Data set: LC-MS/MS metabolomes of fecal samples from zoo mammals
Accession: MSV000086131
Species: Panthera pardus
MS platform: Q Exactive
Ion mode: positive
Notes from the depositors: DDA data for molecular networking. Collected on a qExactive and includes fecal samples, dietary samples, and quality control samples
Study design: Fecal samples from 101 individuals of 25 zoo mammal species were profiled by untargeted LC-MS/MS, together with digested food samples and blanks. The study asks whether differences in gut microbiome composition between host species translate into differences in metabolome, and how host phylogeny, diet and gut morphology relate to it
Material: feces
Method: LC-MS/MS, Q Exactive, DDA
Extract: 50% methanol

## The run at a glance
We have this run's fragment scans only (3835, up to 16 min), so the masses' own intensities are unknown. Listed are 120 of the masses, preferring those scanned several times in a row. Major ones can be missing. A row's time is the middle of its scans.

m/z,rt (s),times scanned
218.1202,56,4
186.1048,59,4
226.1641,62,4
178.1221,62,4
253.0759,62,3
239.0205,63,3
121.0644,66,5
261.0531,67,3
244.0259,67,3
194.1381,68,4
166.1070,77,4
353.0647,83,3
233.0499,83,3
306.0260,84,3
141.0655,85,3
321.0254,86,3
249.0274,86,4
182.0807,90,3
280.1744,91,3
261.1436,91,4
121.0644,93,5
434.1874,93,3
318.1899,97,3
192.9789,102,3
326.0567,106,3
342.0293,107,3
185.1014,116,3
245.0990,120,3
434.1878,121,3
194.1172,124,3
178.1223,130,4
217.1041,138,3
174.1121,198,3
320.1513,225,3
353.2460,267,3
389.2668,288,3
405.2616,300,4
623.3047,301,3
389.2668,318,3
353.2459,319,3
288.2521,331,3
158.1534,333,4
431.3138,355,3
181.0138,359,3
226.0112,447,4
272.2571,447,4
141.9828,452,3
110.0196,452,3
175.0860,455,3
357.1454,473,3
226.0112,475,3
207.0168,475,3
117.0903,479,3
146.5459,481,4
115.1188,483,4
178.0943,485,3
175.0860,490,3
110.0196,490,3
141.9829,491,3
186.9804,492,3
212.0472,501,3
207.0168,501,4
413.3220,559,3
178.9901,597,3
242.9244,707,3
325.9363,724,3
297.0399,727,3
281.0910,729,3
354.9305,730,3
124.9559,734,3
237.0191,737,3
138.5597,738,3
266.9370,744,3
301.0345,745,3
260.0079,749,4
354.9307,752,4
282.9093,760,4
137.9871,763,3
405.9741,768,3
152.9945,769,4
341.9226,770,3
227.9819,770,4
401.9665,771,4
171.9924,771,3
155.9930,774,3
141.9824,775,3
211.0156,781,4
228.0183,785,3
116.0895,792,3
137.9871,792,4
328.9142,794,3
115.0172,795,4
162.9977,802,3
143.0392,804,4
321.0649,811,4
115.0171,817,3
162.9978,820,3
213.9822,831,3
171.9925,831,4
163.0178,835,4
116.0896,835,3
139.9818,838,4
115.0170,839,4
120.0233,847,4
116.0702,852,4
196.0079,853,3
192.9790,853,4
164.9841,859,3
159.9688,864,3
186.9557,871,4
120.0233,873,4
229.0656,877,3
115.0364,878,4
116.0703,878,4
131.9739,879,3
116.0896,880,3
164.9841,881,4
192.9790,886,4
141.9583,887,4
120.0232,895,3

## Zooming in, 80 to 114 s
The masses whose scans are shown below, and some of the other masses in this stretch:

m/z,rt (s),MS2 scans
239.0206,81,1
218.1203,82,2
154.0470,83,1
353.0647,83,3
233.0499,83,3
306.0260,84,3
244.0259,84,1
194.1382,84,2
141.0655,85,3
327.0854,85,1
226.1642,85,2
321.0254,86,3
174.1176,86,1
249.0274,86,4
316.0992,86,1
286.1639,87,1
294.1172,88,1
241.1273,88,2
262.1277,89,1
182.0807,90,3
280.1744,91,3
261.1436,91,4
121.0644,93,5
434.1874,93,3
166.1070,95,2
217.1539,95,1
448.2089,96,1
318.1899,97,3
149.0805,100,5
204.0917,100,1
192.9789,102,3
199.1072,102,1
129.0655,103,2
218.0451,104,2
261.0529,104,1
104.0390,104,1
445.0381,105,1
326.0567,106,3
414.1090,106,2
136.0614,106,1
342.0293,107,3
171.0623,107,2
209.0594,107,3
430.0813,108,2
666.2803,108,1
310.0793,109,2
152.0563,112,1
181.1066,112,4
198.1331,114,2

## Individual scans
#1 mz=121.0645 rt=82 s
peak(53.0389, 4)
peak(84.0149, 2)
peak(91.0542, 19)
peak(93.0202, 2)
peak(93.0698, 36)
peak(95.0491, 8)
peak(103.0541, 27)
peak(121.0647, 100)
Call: Composition C8H9O+; not identified further.
Peak formulas, by exact mass: 121.0647 precursor; 103.0541 C8H7+; 95.0491 C6H7O+; 93.0698 C7H9+; 91.0542 C7H7+; 53.0389 C4H5+

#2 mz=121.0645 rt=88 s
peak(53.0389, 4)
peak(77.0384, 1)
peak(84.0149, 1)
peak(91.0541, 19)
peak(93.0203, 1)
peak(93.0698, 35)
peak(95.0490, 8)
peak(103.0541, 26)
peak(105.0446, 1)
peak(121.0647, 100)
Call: Composition C8H9O+; not identified further.
Peak formulas, by exact mass: 121.0647 precursor; 103.0541 C8H7+; 95.0490 C6H7O+; 93.0698 C7H9+; 91.0541 C7H7+; 53.0389 C4H5+

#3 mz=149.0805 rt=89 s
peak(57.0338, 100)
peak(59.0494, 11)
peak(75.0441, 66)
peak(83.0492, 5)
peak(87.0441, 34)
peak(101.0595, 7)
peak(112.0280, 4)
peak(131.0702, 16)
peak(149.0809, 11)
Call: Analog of Ethylene glycol diglycidyl ether (C(COCC1CO1)OCC1CO1); mass difference -26.0157, -C2H2. 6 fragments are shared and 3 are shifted. Likely C6H12O4, observed as [M+H]+. Suggests C2H2 fewer. The link is tentative.
Peak formulas, by exact mass: 149.0809 precursor; 131.0702 C6H11O3+; 101.0595 C5H9O2+; 87.0441 C4H7O2+; 83.0492 C5H7O+; 75.0441 C3H7O2+; 59.0494 C3H7O+; 57.0338 C3H5O+

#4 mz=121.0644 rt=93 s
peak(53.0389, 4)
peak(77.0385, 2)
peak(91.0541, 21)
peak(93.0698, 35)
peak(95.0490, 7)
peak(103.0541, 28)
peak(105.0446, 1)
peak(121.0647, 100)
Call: Composition C8H9O+; not identified further.
Peak formulas, by exact mass: 121.0647 precursor; 103.0541 C8H7+; 95.0490 C6H7O+; 93.0698 C7H9+; 91.0541 C7H7+; 77.0385 C6H5+; 53.0389 C4H5+

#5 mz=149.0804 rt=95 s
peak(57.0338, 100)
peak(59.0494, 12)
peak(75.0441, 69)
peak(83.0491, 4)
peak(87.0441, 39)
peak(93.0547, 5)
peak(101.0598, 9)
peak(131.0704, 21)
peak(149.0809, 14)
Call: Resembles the [M+H]+ spectrum of Ethylene glycol diglycidyl ether (C(COCC1CO1)OCC1CO1, m/z 175.0965); the precursor differs by -C2H2. (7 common, 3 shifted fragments) That gives C6H12O4 ([M+H]+). Most simply C2H2 fewer, position undetermined. The link is tentative.
Peak formulas, by exact mass: 149.0809 precursor; 131.0704 C6H11O3+; 101.0598 C5H9O2+; 93.0547 C3H9O3+; 87.0441 C4H7O2+; 83.0491 C5H7O+; 75.0441 C3H7O2+; 59.0494 C3H7O+; 57.0338 C3H5O+

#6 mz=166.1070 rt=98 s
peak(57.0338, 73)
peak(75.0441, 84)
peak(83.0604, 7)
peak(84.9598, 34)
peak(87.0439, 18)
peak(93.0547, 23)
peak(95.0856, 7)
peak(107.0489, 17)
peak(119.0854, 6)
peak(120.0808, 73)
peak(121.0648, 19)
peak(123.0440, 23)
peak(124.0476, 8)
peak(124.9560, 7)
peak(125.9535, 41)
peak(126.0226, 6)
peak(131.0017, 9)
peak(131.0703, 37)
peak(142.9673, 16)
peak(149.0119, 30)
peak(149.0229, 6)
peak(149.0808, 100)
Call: Composition C6H16NO4+; not identified further.
Peak formulas, by exact mass: 149.0808 C6H13O4+; 131.0703 C6H11O3+; 93.0547 C3H9O3+; 87.0439 C4H7O2+; 75.0441 C3H7O2+; 57.0338 C3H5O+

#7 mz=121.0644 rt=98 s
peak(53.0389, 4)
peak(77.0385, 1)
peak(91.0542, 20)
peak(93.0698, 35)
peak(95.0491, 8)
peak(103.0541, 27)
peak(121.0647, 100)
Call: Composition C8H9O+; not identified further.
Peak formulas, by exact mass: 121.0647 precursor; 103.0541 C8H7+; 95.0491 C6H7O+; 93.0698 C7H9+; 91.0542 C7H7+; 53.0389 C4H5+

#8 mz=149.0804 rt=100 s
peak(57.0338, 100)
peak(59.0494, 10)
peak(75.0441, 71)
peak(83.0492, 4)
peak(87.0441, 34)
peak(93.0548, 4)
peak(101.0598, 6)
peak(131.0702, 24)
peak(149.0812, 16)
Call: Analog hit: Ethylene glycol diglycidyl ether | C(COCC1CO1)OCC1CO1 | [M+H]+ | delta -26.0157 | -C2H2. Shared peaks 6, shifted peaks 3. Formula C6H12O4, [M+H]+. Most simply C2H2 fewer, position undetermined. The scaffold is a hypothesis.
Peak formulas, by exact mass: 149.0812 precursor; 131.0702 C6H11O3+; 101.0598 C5H9O2+; 93.0548 C3H9O3+; 87.0441 C4H7O2+; 83.0492 C5H7O+; 75.0441 C3H7O2+; 59.0494 C3H7O+; 57.0338 C3H5O+

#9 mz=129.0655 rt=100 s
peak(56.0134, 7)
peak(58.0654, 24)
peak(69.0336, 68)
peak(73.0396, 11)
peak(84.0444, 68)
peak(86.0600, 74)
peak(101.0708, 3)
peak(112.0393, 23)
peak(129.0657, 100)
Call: [M+H]+ of 5,6-dihydro thymine (C5H8N2O2); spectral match. CC1CNC(=O)NC1=O A positional isomer or stereoisomer could give the same spectrum.
Peak formulas, by exact mass: 129.0657 precursor; 112.0393 C5H6NO2+; 101.0708 C4H9N2O+; 86.0600 C4H8NO+; 84.0444 C4H6NO+; 73.0396 C2H5N2O+; 69.0336 C4H5O+; 58.0654 C3H8N+; 56.0134 C2H2NO+

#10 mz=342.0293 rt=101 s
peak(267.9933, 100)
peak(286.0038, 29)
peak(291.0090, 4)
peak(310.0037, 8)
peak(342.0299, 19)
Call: C9H12NO13+ fits the precursor's mass; [M+H]+ of C9H11NO13. Structure not assigned.
Peak formulas, by exact mass: 342.0299 precursor; 310.0037 C8H8NO12+; 286.0038 C6H8NO12+; 267.9933 C6H6NO11+

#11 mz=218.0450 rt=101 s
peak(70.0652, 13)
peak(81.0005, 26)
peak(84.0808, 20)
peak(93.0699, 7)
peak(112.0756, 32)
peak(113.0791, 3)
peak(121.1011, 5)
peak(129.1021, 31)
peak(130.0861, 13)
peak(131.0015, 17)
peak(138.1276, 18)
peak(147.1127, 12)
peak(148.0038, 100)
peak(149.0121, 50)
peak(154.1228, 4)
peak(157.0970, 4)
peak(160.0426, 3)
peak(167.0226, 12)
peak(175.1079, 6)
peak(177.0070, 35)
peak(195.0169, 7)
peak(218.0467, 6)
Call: Ion C6H13NNaO4S+, likely [M+Na]+ of C6H13NO4S; structure open. Another ion of the same compound would help confirm this.
Peak formulas, by exact mass: 218.0467 precursor; 148.0038 C2H7NNaO3S+; 130.0861 C6H12NO2+; 112.0756 C6H10NO+; 84.0808 C5H10N+; 81.0005 CH5O2S+; 70.0652 C4H8N+

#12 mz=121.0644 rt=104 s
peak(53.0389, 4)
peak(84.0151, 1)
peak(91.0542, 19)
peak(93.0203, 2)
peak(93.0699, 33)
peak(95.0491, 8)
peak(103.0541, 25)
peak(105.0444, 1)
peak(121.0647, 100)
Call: Composition C8H9O+; not identified further.
Peak formulas, by exact mass: 121.0647 precursor; 103.0541 C8H7+; 95.0491 C6H7O+; 93.0699 C7H9+; 91.0542 C7H7+; 53.0389 C4H5+

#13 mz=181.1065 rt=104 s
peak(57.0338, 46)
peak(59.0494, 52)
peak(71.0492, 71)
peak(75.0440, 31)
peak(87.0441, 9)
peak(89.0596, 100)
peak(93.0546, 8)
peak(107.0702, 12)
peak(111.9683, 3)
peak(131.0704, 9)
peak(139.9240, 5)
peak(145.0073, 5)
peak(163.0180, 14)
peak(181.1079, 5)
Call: Ion C7H17O5+, likely [M+H]+ of C7H16O5; structure open. Class: Glycerolipids.
Peak formulas, by exact mass: 181.1079 precursor; 131.0704 C6H11O3+; 107.0702 C4H11O3+; 93.0546 C3H9O3+; 89.0596 C4H9O2+; 87.0441 C4H7O2+; 75.0440 C3H7O2+; 71.0492 C4H7O+; 59.0494 C3H7O+; 57.0338 C3H5O+
Structure candidates for C7H16O5 [M+H]+, most likely first: 3-(2-hydroxy-3-methoxypropoxy)propane-1,2-diol, COCC(O)COCC(O)CO 16%; 3-[(2S)-3-hydroxy-2-methoxypropoxy]propane-1,2-diol, COC(CO)COCC(O)CO 12%; COCC(CO)OC(CO)CO (in silico) 5%; 2-(2-hydroxy-3-methoxypropoxy)propane-1,3-diol, COCC(O)COC(CO)CO 4%; not listed 63%

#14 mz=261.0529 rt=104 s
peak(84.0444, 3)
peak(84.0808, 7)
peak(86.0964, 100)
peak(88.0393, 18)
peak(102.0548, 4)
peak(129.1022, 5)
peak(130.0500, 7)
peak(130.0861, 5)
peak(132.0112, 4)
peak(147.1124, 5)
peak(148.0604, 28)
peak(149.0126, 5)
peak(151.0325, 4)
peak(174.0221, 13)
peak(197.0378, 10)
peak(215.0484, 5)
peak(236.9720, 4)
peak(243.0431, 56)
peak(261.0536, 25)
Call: Tentative composition C9H13N2O5S+.
Peak formulas, by exact mass: 261.0536 precursor; 243.0431 C9H11N2O4S+; 215.0484 C8H11N2O3S+; 197.0378 C8H9N2O2S+; 174.0221 C6H8NO3S+; 148.0604 C5H10NO4+; 130.0861 C6H12NO2+; 130.0500 C5H8NO3+; 129.1022 C6H13N2O+; 102.0548 C4H8NO2+; 88.0393 C3H6NO2+; 84.0808 C5H10N+

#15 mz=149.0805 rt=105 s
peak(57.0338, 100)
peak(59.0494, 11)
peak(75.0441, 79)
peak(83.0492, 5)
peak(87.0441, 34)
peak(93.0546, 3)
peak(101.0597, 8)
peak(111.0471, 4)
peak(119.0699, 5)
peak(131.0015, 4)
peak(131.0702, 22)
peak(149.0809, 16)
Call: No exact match. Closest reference: Ethylene glycol diglycidyl ether, C(COCC1CO1)OCC1CO1 ([M+H]+ 175.0965), shifted by -26.0157 (-C2H2). (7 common, 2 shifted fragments) Ion C6H13O4+, neutral C6H12O4. Probably C2H2 fewer; the site is not known. The link is tentative.
Peak formulas, by exact mass: 149.0809 precursor; 131.0702 C6H11O3+; 119.0699 C5H11O3+; 101.0597 C5H9O2+; 93.0546 C3H9O3+; 87.0441 C4H7O2+; 83.0492 C5H7O+; 75.0441 C3H7O2+; 59.0494 C3H7O+; 57.0338 C3H5O+

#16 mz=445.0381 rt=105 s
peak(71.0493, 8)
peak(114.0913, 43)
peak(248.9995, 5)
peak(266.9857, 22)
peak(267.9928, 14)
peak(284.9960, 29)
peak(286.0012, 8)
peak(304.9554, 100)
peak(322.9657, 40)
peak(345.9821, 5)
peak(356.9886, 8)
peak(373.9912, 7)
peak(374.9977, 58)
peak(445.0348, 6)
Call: Fragments with one fitting formula: 114.0913 C6H12NO+, 71.0493 C4H7O+. Formula: undetermined. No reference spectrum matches.

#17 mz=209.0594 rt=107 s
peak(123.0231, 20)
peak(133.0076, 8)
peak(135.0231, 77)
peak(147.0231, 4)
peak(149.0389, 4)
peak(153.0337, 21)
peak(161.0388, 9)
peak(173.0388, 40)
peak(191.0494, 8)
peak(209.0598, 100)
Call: Level 4: C14H9O2+.

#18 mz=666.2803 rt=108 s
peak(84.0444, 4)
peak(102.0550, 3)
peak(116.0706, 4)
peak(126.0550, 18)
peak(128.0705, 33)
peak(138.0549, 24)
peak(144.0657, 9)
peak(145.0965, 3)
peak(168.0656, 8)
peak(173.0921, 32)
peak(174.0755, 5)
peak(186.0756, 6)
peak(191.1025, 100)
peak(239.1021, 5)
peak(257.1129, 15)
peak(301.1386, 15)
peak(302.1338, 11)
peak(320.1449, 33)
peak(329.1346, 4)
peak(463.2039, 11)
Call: [M+H]+ of C26H43N5O15; a weak lead is CC(=O)NC1C(O)OC(CO)C(O)C1OC(C)C(=O)NC(C)C(=O)NC(CCC(=O)NC(CCCC(N)C(=O)O)C(=O)O)C(=O)O or something close to it.
Peak formulas, by exact mass: 463.2039 C18H31N4O10+; 320.1449 C12H22N3O7+; 302.1338 C12H20N3O6+; 301.1386 C13H21N2O6+; 257.1129 C11H17N2O5+; 239.1021 C11H15N2O4+; 191.1025 C7H15N2O4+; 186.0756 C8H12NO4+; 174.0755 C7H12NO4+; 173.0921 C7H13N2O3+; 168.0656 C8H10NO3+; 144.0657 C6H10NO3+; 138.0549 C7H8NO2+; 128.0705 C6H10NO2+; 126.0550 C6H8NO2+

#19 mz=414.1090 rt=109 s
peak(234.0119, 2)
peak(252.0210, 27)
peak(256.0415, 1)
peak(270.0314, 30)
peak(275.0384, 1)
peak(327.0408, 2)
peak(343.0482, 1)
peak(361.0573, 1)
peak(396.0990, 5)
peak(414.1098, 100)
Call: Mass differences fit H2O to 396.0990. Formula candidates: C18H19F3N3O3S+ 0.74. Top candidate: [M+H]+ of C18H18F3N3O3S. If C18H19F3N3O3S+: fragments: 396.0990 C18H17F3N3O2S+, 327.0408 C14H10F3N2O2S+, 270.0314 C11H7F3N3S+, 256.0415 C14H10NO2S+, 252.0210 C10H4F2N3O3+, 234.0119 C7H3F3N3O3+. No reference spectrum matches.

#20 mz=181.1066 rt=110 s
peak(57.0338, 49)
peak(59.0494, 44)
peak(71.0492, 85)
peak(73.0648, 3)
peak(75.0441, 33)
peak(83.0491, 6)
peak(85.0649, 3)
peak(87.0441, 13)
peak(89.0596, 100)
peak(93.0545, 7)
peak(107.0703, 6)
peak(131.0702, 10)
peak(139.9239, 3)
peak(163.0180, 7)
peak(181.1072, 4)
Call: Ion C7H17O5+, likely [M+H]+ of C7H16O5; structure open. Class: Glycerolipids.
Peak formulas, by exact mass: 181.1072 precursor; 131.0702 C6H11O3+; 107.0703 C4H11O3+; 93.0545 C3H9O3+; 89.0596 C4H9O2+; 87.0441 C4H7O2+; 83.0491 C5H7O+; 75.0441 C3H7O2+; 71.0492 C4H7O+; 59.0494 C3H7O+; 57.0338 C3H5O+
Structure candidates for C7H16O5 [M+H]+, most likely first: 3-(2-hydroxy-3-methoxypropoxy)propane-1,2-diol, COCC(O)COCC(O)CO 16%; 3-[(2S)-3-hydroxy-2-methoxypropoxy]propane-1,2-diol, COC(CO)COCC(O)CO 12%; COCC(CO)OC(CO)CO (in silico) 5%; 2-(2-hydroxy-3-methoxypropoxy)propane-1,3-diol, COCC(O)COC(CO)CO 4%; not listed 63%

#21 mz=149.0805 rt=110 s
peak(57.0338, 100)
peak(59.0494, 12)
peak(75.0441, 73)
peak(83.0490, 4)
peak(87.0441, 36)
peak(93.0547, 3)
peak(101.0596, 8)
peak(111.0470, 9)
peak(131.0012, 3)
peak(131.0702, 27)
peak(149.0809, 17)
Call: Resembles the [M+H]+ spectrum of Ethylene glycol diglycidyl ether (C(COCC1CO1)OCC1CO1, m/z 175.0965); the precursor differs by -C2H2. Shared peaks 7, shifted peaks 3. That gives C6H12O4 ([M+H]+). The formula is firmer than the structure.
Peak formulas, by exact mass: 149.0809 precursor; 131.0702 C6H11O3+; 101.0596 C5H9O2+; 93.0547 C3H9O3+; 87.0441 C4H7O2+; 83.0490 C5H7O+; 75.0441 C3H7O2+; 59.0494 C3H7O+; 57.0338 C3H5O+

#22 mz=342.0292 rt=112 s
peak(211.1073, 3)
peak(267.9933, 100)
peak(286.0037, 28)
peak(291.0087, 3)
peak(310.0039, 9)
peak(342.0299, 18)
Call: Formula C9H11NO13 ([M+H]+), rings plus double bonds: 5. No structure assigned.
Peak formulas, by exact mass: 342.0299 precursor; 310.0039 C8H8NO12+; 286.0037 C6H8NO12+; 267.9933 C6H6NO11+

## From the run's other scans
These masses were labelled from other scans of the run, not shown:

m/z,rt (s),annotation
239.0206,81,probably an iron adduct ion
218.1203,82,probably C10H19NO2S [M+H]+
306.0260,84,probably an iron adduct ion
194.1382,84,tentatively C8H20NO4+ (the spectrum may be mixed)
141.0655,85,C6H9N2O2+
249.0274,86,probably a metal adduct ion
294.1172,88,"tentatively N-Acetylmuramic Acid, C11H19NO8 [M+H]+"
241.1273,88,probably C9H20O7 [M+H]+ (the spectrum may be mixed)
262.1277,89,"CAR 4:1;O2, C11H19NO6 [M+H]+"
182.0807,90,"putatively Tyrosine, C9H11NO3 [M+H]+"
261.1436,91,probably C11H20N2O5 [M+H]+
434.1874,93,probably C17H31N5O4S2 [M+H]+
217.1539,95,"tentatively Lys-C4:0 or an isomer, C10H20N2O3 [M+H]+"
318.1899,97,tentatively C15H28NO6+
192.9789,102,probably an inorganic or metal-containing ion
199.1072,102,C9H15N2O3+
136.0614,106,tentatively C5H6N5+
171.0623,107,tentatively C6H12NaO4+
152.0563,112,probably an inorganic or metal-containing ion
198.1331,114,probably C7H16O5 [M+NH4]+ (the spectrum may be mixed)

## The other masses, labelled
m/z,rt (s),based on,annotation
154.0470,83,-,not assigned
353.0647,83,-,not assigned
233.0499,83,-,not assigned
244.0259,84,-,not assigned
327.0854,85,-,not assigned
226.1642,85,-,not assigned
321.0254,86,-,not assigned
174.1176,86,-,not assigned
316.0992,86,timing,probably [M+Na]+ of the molecule that gives 294.1172 (tentatively N-Acetylmuramic Acid)
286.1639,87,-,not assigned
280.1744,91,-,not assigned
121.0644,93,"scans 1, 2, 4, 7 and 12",C8H9O+
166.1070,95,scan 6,C6H16NO4+
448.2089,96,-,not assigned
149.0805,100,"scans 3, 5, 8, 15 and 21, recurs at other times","probably C6H12O4 [M+H]+ (perhaps background, or a peak's tail)"
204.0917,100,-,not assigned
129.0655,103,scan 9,"putatively 5,6-dihydro thymine, C5H8N2O2 [M+H]+"
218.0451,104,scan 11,probably C6H13NO4S [M+Na]+
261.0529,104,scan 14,tentatively C9H13N2O5S+
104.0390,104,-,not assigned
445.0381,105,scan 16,not assigned
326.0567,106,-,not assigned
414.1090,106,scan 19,not assigned
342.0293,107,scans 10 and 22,probably C9H11NO13 [M+H]+
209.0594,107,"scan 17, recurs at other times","C14H9O2+ (perhaps background, or a peak's tail)"
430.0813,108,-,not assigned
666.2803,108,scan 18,"tentatively CC(=O)NC1C(O)OC(CO)C(O)C1OC(C)C(=O)NC(C)C(=O)NC(CCC(=O)NC(CCCC(N)C(=O)O)C(=O)O)C(=O)O or an isomer, C26H43N5O15 [M+H]+"
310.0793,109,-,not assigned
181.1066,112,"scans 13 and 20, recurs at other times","probably C7H16O5 [M+H]+ (perhaps background, or a peak's tail)"

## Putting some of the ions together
- At 88 s, 2 masses probably come from one molecule, tentatively N-Acetylmuramic Acid (C11H19NO8): 294.1172 [M+H]+ and 316.0992 [M+Na]+.